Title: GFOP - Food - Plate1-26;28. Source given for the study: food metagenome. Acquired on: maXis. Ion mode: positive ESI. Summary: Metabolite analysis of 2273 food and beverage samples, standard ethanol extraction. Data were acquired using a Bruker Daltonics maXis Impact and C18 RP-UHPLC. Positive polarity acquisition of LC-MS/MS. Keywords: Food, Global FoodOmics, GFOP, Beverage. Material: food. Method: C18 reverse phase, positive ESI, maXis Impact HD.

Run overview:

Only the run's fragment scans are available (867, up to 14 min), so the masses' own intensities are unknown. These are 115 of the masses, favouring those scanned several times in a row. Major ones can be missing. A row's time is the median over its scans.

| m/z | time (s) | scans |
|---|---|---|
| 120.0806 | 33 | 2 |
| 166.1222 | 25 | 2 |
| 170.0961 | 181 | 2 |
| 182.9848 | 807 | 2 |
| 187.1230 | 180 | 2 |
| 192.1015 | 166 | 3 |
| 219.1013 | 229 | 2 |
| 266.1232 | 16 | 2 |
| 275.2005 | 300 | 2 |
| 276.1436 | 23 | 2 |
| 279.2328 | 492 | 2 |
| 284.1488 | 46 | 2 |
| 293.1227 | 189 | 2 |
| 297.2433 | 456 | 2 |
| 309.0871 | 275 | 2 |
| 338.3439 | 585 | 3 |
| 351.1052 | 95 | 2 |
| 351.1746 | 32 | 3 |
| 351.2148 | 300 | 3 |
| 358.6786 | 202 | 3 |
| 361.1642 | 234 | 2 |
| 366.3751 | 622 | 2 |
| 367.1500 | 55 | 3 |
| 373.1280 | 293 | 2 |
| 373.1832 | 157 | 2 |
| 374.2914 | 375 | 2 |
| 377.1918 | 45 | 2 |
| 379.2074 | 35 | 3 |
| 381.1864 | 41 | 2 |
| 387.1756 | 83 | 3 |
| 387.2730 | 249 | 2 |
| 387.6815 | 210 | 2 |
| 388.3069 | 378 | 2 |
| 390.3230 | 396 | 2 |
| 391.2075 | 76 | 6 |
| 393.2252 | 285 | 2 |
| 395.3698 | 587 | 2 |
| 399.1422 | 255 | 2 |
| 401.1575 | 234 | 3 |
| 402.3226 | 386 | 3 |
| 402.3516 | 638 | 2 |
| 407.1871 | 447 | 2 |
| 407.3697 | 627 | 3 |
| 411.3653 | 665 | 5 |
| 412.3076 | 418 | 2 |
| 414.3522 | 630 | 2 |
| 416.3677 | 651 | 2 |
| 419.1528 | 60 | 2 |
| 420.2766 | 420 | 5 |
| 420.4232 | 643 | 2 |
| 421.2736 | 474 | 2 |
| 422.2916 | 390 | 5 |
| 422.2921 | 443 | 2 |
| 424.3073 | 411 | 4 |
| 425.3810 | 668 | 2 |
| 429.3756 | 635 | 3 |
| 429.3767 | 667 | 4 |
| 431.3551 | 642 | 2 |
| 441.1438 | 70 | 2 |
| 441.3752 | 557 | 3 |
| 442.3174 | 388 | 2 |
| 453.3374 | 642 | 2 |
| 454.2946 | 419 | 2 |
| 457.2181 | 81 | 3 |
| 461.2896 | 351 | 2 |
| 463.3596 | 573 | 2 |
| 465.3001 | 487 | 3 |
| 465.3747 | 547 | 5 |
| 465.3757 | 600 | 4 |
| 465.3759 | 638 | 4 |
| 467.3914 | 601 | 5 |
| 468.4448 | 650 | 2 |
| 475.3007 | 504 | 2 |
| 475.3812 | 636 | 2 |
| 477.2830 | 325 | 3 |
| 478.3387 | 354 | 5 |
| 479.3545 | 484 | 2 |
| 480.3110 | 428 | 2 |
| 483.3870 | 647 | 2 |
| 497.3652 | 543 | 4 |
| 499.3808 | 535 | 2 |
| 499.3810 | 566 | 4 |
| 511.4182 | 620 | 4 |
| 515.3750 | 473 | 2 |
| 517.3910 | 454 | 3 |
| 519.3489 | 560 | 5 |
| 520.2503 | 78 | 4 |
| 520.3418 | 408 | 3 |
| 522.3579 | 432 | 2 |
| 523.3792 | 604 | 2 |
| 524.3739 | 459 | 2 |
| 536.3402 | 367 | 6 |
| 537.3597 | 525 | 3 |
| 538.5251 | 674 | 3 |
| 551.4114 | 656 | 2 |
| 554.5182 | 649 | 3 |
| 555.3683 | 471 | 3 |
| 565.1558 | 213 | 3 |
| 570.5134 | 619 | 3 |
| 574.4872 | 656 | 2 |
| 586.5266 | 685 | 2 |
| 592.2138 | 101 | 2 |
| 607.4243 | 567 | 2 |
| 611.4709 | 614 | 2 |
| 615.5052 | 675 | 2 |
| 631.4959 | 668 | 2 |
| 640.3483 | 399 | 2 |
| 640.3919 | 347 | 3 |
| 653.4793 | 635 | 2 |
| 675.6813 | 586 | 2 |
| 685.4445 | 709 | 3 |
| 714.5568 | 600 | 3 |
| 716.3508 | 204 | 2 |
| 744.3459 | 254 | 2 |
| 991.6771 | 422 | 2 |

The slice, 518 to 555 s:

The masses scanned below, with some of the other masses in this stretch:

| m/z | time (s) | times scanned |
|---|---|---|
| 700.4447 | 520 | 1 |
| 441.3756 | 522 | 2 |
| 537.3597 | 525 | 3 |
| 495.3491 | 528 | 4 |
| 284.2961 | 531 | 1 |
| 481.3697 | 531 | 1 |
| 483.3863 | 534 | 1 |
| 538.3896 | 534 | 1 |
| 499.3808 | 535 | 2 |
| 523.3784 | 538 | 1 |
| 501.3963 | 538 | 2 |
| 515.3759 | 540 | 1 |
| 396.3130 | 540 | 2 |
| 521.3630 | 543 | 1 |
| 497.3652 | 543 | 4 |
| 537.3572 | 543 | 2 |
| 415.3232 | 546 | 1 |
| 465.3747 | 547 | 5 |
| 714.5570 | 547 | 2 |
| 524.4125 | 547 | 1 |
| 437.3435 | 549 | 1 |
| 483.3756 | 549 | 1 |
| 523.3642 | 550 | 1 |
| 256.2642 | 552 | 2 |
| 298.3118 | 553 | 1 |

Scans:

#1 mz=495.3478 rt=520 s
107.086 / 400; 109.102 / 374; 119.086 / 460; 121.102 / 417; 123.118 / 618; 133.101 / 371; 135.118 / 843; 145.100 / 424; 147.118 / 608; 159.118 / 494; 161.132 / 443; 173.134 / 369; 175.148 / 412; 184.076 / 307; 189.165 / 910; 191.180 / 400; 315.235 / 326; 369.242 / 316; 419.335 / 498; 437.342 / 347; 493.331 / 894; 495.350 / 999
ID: Low-mass fragments fit 135.118 C10H15+, 123.118 C9H15+, 121.102 C9H13+, 109.102 C8H13+. Candidate ion formulas, none certain: C32H47O4+ 0.44. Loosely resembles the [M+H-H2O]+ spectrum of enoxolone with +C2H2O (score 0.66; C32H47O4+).

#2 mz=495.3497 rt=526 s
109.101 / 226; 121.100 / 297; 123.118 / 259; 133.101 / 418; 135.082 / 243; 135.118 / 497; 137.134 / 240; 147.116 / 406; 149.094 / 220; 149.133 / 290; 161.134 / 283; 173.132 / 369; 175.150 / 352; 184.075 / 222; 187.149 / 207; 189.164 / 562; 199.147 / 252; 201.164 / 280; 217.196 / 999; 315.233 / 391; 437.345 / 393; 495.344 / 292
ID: Best ion formula, uncertain: C32H47O4+. This scan alone may not settle the call.
Peak formulas, by exact mass: 109.101 = C8H13+ | 121.100 = C9H13+ | 123.118 = C9H15+ | 133.101 = C10H13+ | 135.082 = C9H11O+ | 135.118 = C10H15+ | 137.134 = C10H17+ | 147.116 = C11H15+ | 149.133 = C11H17+ | 161.134 = C12H17+ | 173.132 = C13H17+ | 175.150 = C13H19+ | 187.149 = C14H19+ | 189.164 = C14H21+ | 199.147 = C15H19+ | 201.164 = C15H21+ | 217.196 = C16H25+ | 315.233 = C21H31O2+ | 437.345 = C30H45O2+ | 495.344 = precursor

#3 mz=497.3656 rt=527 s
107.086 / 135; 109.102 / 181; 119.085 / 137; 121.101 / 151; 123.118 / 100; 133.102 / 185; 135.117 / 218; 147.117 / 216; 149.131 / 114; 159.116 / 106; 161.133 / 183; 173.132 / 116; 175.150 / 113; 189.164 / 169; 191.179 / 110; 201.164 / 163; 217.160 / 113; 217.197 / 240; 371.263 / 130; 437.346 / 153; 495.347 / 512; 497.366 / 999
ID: Best ion formula, uncertain: C32H49O4+.
Peak formulas, by exact mass: 107.086 = C8H11+ | 109.102 = C8H13+ | 119.085 = C9H11+ | 121.101 = C9H13+ | 123.118 = C9H15+ | 133.102 = C10H13+ | 135.117 = C10H15+ | 147.117 = C11H15+ | 149.131 = C11H17+ | 159.116 = C12H15+ | 161.133 = C12H17+ | 173.132 = C13H17+ | 175.150 = C13H19+ | 189.164 = C14H21+ | 191.179 = C14H23+ | 201.164 = C15H21+ | 217.160 = C15H21O+ | 217.197 = C16H25+ | 371.263 = C24H35O3+ | 437.346 = C30H45O2+ | 497.366 = precursor

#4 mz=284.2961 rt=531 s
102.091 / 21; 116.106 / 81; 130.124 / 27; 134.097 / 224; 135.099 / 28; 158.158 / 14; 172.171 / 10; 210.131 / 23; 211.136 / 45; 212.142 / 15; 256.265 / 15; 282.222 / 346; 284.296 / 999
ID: Best ion formula, uncertain: C18H38NO+.

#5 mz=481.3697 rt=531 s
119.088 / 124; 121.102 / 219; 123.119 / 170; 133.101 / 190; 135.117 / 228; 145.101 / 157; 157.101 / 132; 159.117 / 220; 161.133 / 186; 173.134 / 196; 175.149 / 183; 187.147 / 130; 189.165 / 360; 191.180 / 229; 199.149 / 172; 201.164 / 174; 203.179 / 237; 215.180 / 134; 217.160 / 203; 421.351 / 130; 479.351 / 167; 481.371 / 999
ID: Level 3: related to the [M+H]+ ion of 3-Hydroxy-11-ursen-28,13-olide, CC1CCC23CCC4(C)C5(C)CCC6C(C)(C)C(O)CCC6(C)C5C=CC4(OC2=O)C3C1C, with +C2H2 (+26.0157 Da). So [M+H]+ of C32H48O3. The formula is firmer than the structure.
Peak formulas, by exact mass: 121.102 = C9H13+ | 133.101 = C10H13+ | 135.117 = C10H15+ | 145.101 = C11H13+ | 157.101 = C12H13+ | 159.117 = C12H15+ | 161.133 = C12H17+ | 173.134 = C13H17+ | 175.149 = C13H19+ | 187.147 = C14H19+ | 189.165 = C14H21+ | 191.180 = C14H23+ | 199.149 = C15H19+ | 201.164 = C15H21+ | 203.179 = C15H23+ | 215.180 = C16H23+ | 481.371 = precursor

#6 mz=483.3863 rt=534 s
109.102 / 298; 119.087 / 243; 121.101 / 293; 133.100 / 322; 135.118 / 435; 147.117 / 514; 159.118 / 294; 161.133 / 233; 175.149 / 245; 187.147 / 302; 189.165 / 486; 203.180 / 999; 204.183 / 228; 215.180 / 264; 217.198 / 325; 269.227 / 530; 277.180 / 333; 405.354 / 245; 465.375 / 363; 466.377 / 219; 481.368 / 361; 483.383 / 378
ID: Best ion formula, uncertain: C32H51O3+.
Peak formulas, by exact mass: 109.102 = C8H13+ | 119.087 = C9H11+ | 121.101 = C9H13+ | 133.100 = C10H13+ | 135.118 = C10H15+ | 147.117 = C11H15+ | 159.118 = C12H15+ | 161.133 = C12H17+ | 175.149 = C13H19+ | 187.147 = C14H19+ | 189.165 = C14H21+ | 203.180 = C15H23+ | 215.180 = C16H23+ | 269.227 = C20H29+ | 277.180 = C17H25O3+ | 405.354 = C30H45+ | 465.375 = C32H49O2+ | 483.383 = precursor
Candidates for C32H50O3 [M+H]+, with the chance of each: C=C(C)C1CCC2(COC(C)=O)CCC3(C)C(CCC4C5(C)CCC(=O)C(C)(C)C5CCC43C)C12, p=0.10 | other, p=0.90

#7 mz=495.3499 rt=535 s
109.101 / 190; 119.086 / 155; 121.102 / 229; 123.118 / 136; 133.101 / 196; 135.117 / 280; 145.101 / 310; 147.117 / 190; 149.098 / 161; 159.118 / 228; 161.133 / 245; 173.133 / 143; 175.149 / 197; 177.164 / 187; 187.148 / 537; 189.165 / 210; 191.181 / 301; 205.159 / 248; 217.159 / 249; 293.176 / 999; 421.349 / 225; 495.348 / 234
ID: Losses from the precursor: C2H2O3 to 421.349. Low-mass fragments fit 123.118 C9H15+, 121.102 C9H13+, 119.086 C9H11+. Candidate ion formulas, none certain: C29H51O4S+ 0.22; C32H47O4+ 0.17.

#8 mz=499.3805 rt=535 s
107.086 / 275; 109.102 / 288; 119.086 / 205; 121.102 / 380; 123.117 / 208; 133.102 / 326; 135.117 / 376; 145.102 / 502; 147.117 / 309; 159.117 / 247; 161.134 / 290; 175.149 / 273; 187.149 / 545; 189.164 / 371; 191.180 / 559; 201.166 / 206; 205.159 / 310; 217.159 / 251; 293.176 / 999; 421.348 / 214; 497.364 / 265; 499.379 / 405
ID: Ion formula C32H51O4+; adduct and structure open. Class: Prenol lipids.
Peak formulas, by exact mass: 107.086 = C8H11+ | 109.102 = C8H13+ | 119.086 = C9H11+ | 121.102 = C9H13+ | 123.117 = C9H15+ | 133.102 = C10H13+ | 135.117 = C10H15+ | 145.102 = C11H13+ | 147.117 = C11H15+ | 159.117 = C12H15+ | 161.134 = C12H17+ | 175.149 = C13H19+ | 187.149 = C14H19+ | 189.164 = C14H21+ | 191.180 = C14H23+ | 201.166 = C15H21+ | 205.159 = C14H21O+ | 217.159 = C15H21O+ | 293.176 = C17H25O4+ | 421.348 = C30H45O+ | 499.379 = precursor

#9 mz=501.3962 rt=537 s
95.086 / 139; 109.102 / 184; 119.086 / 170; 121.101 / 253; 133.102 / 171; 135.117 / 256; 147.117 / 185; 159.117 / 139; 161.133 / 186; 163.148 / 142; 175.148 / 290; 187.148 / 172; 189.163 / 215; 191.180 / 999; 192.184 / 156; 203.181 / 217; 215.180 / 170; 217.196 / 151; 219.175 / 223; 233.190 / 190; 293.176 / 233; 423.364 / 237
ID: Ion formula C32H53O4+; adduct and structure open.
Peak formulas, by exact mass: 95.086 = C7H11+ | 109.102 = C8H13+ | 119.086 = C9H11+ | 121.101 = C9H13+ | 133.102 = C10H13+ | 135.117 = C10H15+ | 147.117 = C11H15+ | 159.117 = C12H15+ | 161.133 = C12H17+ | 163.148 = C12H19+ | 175.148 = C13H19+ | 187.148 = C14H19+ | 189.163 = C14H21+ | 191.180 = C14H23+ | 203.181 = C15H23+ | 215.180 = C16H23+ | 217.196 = C16H25+ | 219.175 = C15H23O+ | 233.190 = C16H25O+ | 293.176 = C17H25O4+ | 423.364 = C30H47O+

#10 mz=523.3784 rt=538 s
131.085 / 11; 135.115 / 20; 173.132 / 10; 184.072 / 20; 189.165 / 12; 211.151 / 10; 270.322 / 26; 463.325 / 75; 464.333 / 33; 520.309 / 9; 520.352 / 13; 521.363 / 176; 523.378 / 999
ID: Ion formula C32H52NaO4+; adduct and structure open. Another ion of the same compound would help confirm this.

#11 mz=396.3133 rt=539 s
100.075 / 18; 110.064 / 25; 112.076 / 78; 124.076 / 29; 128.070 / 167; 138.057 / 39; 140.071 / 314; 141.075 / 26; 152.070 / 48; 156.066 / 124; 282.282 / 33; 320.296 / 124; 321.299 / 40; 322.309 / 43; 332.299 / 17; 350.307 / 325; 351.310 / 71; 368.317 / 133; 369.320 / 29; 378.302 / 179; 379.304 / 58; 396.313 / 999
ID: Ion formula C23H42NO4+; adduct and structure open.
Peak formulas, by exact mass: 100.075 = C5H10NO+ | 112.076 = C6H10NO+ | 124.076 = C7H10NO+ | 128.070 = C6H10NO2+ | 140.071 = C7H10NO2+ | 152.070 = C8H10NO2+ | 156.066 = C7H10NO3+ | 282.282 = C18H36NO+ | 320.296 = C21H38NO+ | 322.309 = C21H40NO+ | 332.299 = C22H38NO+ | 350.307 = C22H40NO2+ | 368.317 = C22H42NO3+ | 378.302 = C23H40NO3+ | 396.313 = precursor

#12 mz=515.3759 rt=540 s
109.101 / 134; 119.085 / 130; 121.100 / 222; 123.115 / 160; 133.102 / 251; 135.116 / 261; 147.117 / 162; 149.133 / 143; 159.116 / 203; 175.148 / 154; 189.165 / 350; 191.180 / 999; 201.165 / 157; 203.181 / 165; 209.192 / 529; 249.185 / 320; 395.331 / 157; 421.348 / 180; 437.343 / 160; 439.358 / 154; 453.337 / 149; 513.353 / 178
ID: Best ion formula, uncertain: C32H51O5+.
Peak formulas, by exact mass: 109.101 = C8H13+ | 119.085 = C9H11+ | 121.100 = C9H13+ | 133.102 = C10H13+ | 135.116 = C10H15+ | 147.117 = C11H15+ | 149.133 = C11H17+ | 159.116 = C12H15+ | 175.148 = C13H19+ | 189.165 = C14H21+ | 191.180 = C14H23+ | 201.165 = C15H21+ | 203.181 = C15H23+ | 209.192 = C14H25O+ | 249.185 = C16H25O2+ | 395.331 = C28H43O+ | 421.348 = C30H45O+ | 437.343 = C30H45O2+ | 439.358 = C30H47O2+ | 453.337 = C30H45O3+

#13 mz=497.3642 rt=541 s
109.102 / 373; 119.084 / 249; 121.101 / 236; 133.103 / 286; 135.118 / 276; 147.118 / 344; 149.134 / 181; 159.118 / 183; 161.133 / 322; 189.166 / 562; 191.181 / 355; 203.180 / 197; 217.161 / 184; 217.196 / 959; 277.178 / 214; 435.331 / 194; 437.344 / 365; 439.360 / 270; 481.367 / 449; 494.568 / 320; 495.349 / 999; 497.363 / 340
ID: Best ion formula, uncertain: C32H49O4+.
Peak formulas, by exact mass: 109.102 = C8H13+ | 119.084 = C9H11+ | 121.101 = C9H13+ | 133.103 = C10H13+ | 135.118 = C10H15+ | 147.118 = C11H15+ | 149.134 = C11H17+ | 159.118 = C12H15+ | 161.133 = C12H17+ | 191.181 = C14H23+ | 203.180 = C15H23+ | 217.161 = C15H21O+ | 217.196 = C16H25+ | 277.178 = C17H25O3+ | 435.331 = C30H43O2+ | 437.344 = C30H45O2+ | 439.360 = C30H47O2+ | 497.363 = precursor
Candidates for C32H50O5 [M+H-H2O]+, with the chance of each: 3-O-acetyl-11-hydroxy-beta-boswellic acid, CC(=O)OC1CCC2(C)C(CCC3(C)C2C(O)C=C2C4C(C)C(C)CCC4(C)CCC23C)C1(C)C(=O)O, p=0.23 | other, p=0.77

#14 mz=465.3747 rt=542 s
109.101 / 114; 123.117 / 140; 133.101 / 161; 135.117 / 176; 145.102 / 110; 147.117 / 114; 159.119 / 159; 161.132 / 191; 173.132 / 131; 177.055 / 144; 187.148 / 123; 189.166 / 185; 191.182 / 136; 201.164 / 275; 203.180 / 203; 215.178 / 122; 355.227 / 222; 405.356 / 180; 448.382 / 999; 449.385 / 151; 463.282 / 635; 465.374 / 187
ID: Best ion formula, uncertain: C32H49O2+. This scan alone may not settle the call.
Peak formulas, by exact mass: 109.101 = C8H13+ | 123.117 = C9H15+ | 133.101 = C10H13+ | 135.117 = C10H15+ | 145.102 = C11H13+ | 147.117 = C11H15+ | 159.119 = C12H15+ | 161.132 = C12H17+ | 173.132 = C13H17+ | 187.148 = C14H19+ | 189.166 = C14H21+ | 201.164 = C15H21+ | 203.180 = C15H23+ | 215.178 = C16H23+ | 405.356 = C30H45+ | 465.374 = precursor

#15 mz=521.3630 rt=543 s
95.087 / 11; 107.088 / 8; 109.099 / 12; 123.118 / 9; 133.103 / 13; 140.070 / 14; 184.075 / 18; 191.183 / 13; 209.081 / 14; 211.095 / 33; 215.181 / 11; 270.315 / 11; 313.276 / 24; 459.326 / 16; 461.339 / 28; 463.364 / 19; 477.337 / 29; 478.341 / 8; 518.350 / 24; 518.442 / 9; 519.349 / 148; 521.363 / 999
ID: Losses from the precursor: C2H4O2 to 461.339. Low-mass fragments fit 123.118 C9H15+, 95.087 C7H11+.

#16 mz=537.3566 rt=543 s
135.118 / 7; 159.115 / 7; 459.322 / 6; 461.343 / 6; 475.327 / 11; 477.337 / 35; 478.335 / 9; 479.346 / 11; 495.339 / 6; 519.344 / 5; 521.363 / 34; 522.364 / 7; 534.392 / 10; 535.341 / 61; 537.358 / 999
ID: Best ion formula, uncertain: C32H50NaO5+. This scan alone may not settle the call.

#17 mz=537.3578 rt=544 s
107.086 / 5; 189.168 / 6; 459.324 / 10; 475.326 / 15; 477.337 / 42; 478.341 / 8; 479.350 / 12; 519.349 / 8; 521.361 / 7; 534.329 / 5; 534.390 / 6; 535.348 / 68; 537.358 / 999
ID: Best ion formula, uncertain: C32H50NaO5+. This scan alone may not settle the call.

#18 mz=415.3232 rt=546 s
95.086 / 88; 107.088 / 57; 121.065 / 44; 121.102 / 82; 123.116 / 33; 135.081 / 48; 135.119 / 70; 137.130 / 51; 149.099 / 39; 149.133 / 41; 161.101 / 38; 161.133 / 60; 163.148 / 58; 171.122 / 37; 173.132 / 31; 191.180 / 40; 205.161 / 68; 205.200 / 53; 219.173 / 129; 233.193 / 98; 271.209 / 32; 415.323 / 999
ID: Best ion formula, uncertain: C27H43O3+.
Peak formulas, by exact mass: 95.086 = C7H11+ | 121.065 = C8H9O+ | 121.102 = C9H13+ | 123.116 = C9H15+ | 135.081 = C9H11O+ | 135.119 = C10H15+ | 149.133 = C11H17+ | 161.133 = C12H17+ | 163.148 = C12H19+ | 173.132 = C13H17+ | 191.180 = C14H23+ | 205.161 = C14H21O+ | 219.173 = C15H23O+ | 271.209 = C19H27O+ | 415.323 = precursor
Candidates for C27H42O3 [M+H]+, with the chance of each: CCOC1OC(=O)C=C1CCC=C(C)CCC=C(C)CCC1=C(C)CCCC1(C)C, p=0.10 | CCOC1C=C(CCC=C(C)CCC=C(C)CCC2=C(C)CCCC2(C)C)C(=O)O1, p=0.05 | Cabralealactone, CC1(C2CCC3(C)C2CCC2C4(C)CCC(=O)C(C)(C)C4CCC23C)CCC(=O)O1, p=0.03 | other, p=0.82

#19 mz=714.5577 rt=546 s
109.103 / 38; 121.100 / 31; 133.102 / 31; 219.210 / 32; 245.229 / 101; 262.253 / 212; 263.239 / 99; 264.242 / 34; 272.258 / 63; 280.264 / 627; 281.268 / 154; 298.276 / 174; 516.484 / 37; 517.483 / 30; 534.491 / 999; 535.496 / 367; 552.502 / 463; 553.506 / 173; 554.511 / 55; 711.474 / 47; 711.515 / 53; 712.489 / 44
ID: Ion C40H76NO9+, likely [M+H]+ of C40H75NO9; structure open.
Peak formulas, by exact mass: 245.229 = C18H29+ | 262.253 = C18H32N+ | 263.239 = C18H31O+ | 272.258 = C16H34NO2+ | 280.264 = C18H34NO+ | 298.276 = C18H36NO2+ | 534.491 = C34H64NO3+ | 552.502 = C34H66NO4+

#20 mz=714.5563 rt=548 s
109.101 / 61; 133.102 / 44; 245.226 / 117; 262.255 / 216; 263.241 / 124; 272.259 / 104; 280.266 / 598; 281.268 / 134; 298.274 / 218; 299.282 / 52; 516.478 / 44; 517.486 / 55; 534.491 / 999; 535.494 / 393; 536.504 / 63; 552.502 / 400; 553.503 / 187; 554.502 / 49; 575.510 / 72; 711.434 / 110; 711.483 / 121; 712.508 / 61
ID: Ion C40H76NO9+, likely [M+H]+ of C40H75NO9; structure open. Class: Sphingolipids.
Peak formulas, by exact mass: 109.101 = C8H13+ | 133.102 = C10H13+ | 245.226 = C18H29+ | 262.255 = C18H32N+ | 272.259 = C16H34NO2+ | 280.266 = C18H34NO+ | 298.274 = C18H36NO2+ | 516.478 = C34H62NO2+ | 517.486 = C31H65O5+ | 534.491 = C34H64NO3+ | 536.504 = C34H66NO3+ | 552.502 = C34H66NO4+ | 575.510 = C37H67O4+

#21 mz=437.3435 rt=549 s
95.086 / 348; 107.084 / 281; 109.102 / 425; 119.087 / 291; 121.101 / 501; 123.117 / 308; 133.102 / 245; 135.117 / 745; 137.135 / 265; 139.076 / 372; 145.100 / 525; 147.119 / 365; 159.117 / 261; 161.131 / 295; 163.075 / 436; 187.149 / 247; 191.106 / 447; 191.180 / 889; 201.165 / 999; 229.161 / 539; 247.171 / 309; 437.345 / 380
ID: Ion formula C30H45O2+; adduct and structure open.
Peak formulas, by exact mass: 95.086 = C7H11+ | 109.102 = C8H13+ | 119.087 = C9H11+ | 121.101 = C9H13+ | 123.117 = C9H15+ | 133.102 = C10H13+ | 135.117 = C10H15+ | 139.076 = C8H11O2+ | 145.100 = C11H13+ | 159.117 = C12H15+ | 161.131 = C12H17+ | 163.075 = C10H11O2+ | 187.149 = C14H19+ | 191.106 = C12H15O2+ | 191.180 = C14H23+ | 201.165 = C15H21+ | 229.161 = C16H21O+ | 247.171 = C16H23O2+ | 437.345 = precursor

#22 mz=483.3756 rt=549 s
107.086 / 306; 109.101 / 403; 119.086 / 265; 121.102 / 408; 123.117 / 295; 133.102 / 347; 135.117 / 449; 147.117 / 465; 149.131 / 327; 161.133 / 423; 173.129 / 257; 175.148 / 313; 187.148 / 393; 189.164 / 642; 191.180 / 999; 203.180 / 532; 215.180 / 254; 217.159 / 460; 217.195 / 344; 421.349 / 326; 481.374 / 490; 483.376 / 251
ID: Best ion formula, uncertain: C30H52NaO3+. The call may need more than this one scan.
Peak formulas, by exact mass: 107.086 = C8H11+ | 119.086 = C9H11+ | 121.102 = C9H13+ | 123.117 = C9H15+ | 133.102 = C10H13+ | 135.117 = C10H15+ | 147.117 = C11H15+ | 161.133 = C12H17+ | 175.148 = C13H19+ | 187.148 = C14H19+ | 189.164 = C14H21+ | 191.180 = C14H23+ | 203.180 = C15H23+ | 215.180 = C16H23+

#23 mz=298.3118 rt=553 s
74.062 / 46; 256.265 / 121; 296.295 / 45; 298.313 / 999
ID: Ion C19H40NO+, likely [M+H]+ of C19H39NO; structure open.
Peak formulas, by exact mass: 256.265 = C16H34NO+ | 298.313 = precursor
Candidates for C19H39NO [M+H]+, with the chance of each: Hexadecanoic acid propylamide, CCCCCCCCCCCCCCCC(=O)NCCC, p=0.24 | Palmitoylisopropylamide, CCCCCCCCCCCCCCCC(=O)NC(C)C, p=0.09 | other, p=0.67

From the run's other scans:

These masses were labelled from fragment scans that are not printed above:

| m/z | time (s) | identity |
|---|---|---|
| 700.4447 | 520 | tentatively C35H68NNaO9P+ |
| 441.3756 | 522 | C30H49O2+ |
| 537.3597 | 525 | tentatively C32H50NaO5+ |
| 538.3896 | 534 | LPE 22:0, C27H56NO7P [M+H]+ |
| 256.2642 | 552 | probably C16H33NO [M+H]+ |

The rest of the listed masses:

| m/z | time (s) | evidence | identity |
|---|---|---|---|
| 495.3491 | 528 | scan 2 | tentatively C32H47O4+ |
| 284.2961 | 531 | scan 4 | tentatively C18H38NO+ |
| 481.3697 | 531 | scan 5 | probably C32H48O3 [M+H]+ |
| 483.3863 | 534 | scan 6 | tentatively C32H51O3+ |
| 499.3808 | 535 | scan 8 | C32H51O4+ |
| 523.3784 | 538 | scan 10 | probably C32H52NaO4+ |
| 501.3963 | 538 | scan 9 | C32H53O4+ |
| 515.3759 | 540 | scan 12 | tentatively C32H51O5+ |
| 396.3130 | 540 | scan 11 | C23H42NO4+ |
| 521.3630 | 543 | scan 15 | no label |
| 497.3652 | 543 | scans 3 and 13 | tentatively C32H49O4+ |
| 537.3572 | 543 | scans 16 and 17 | tentatively C32H50NaO5+ |
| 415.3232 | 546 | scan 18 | tentatively C27H43O3+ |
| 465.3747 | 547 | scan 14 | tentatively C32H49O2+ |
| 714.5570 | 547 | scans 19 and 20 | probably C40H75NO9 [M+H]+ |
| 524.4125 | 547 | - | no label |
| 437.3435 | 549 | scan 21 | C30H45O2+ |
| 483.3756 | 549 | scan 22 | tentatively C30H52NaO3+ |
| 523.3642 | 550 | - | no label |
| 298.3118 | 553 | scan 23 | probably C19H39NO [M+H]+ |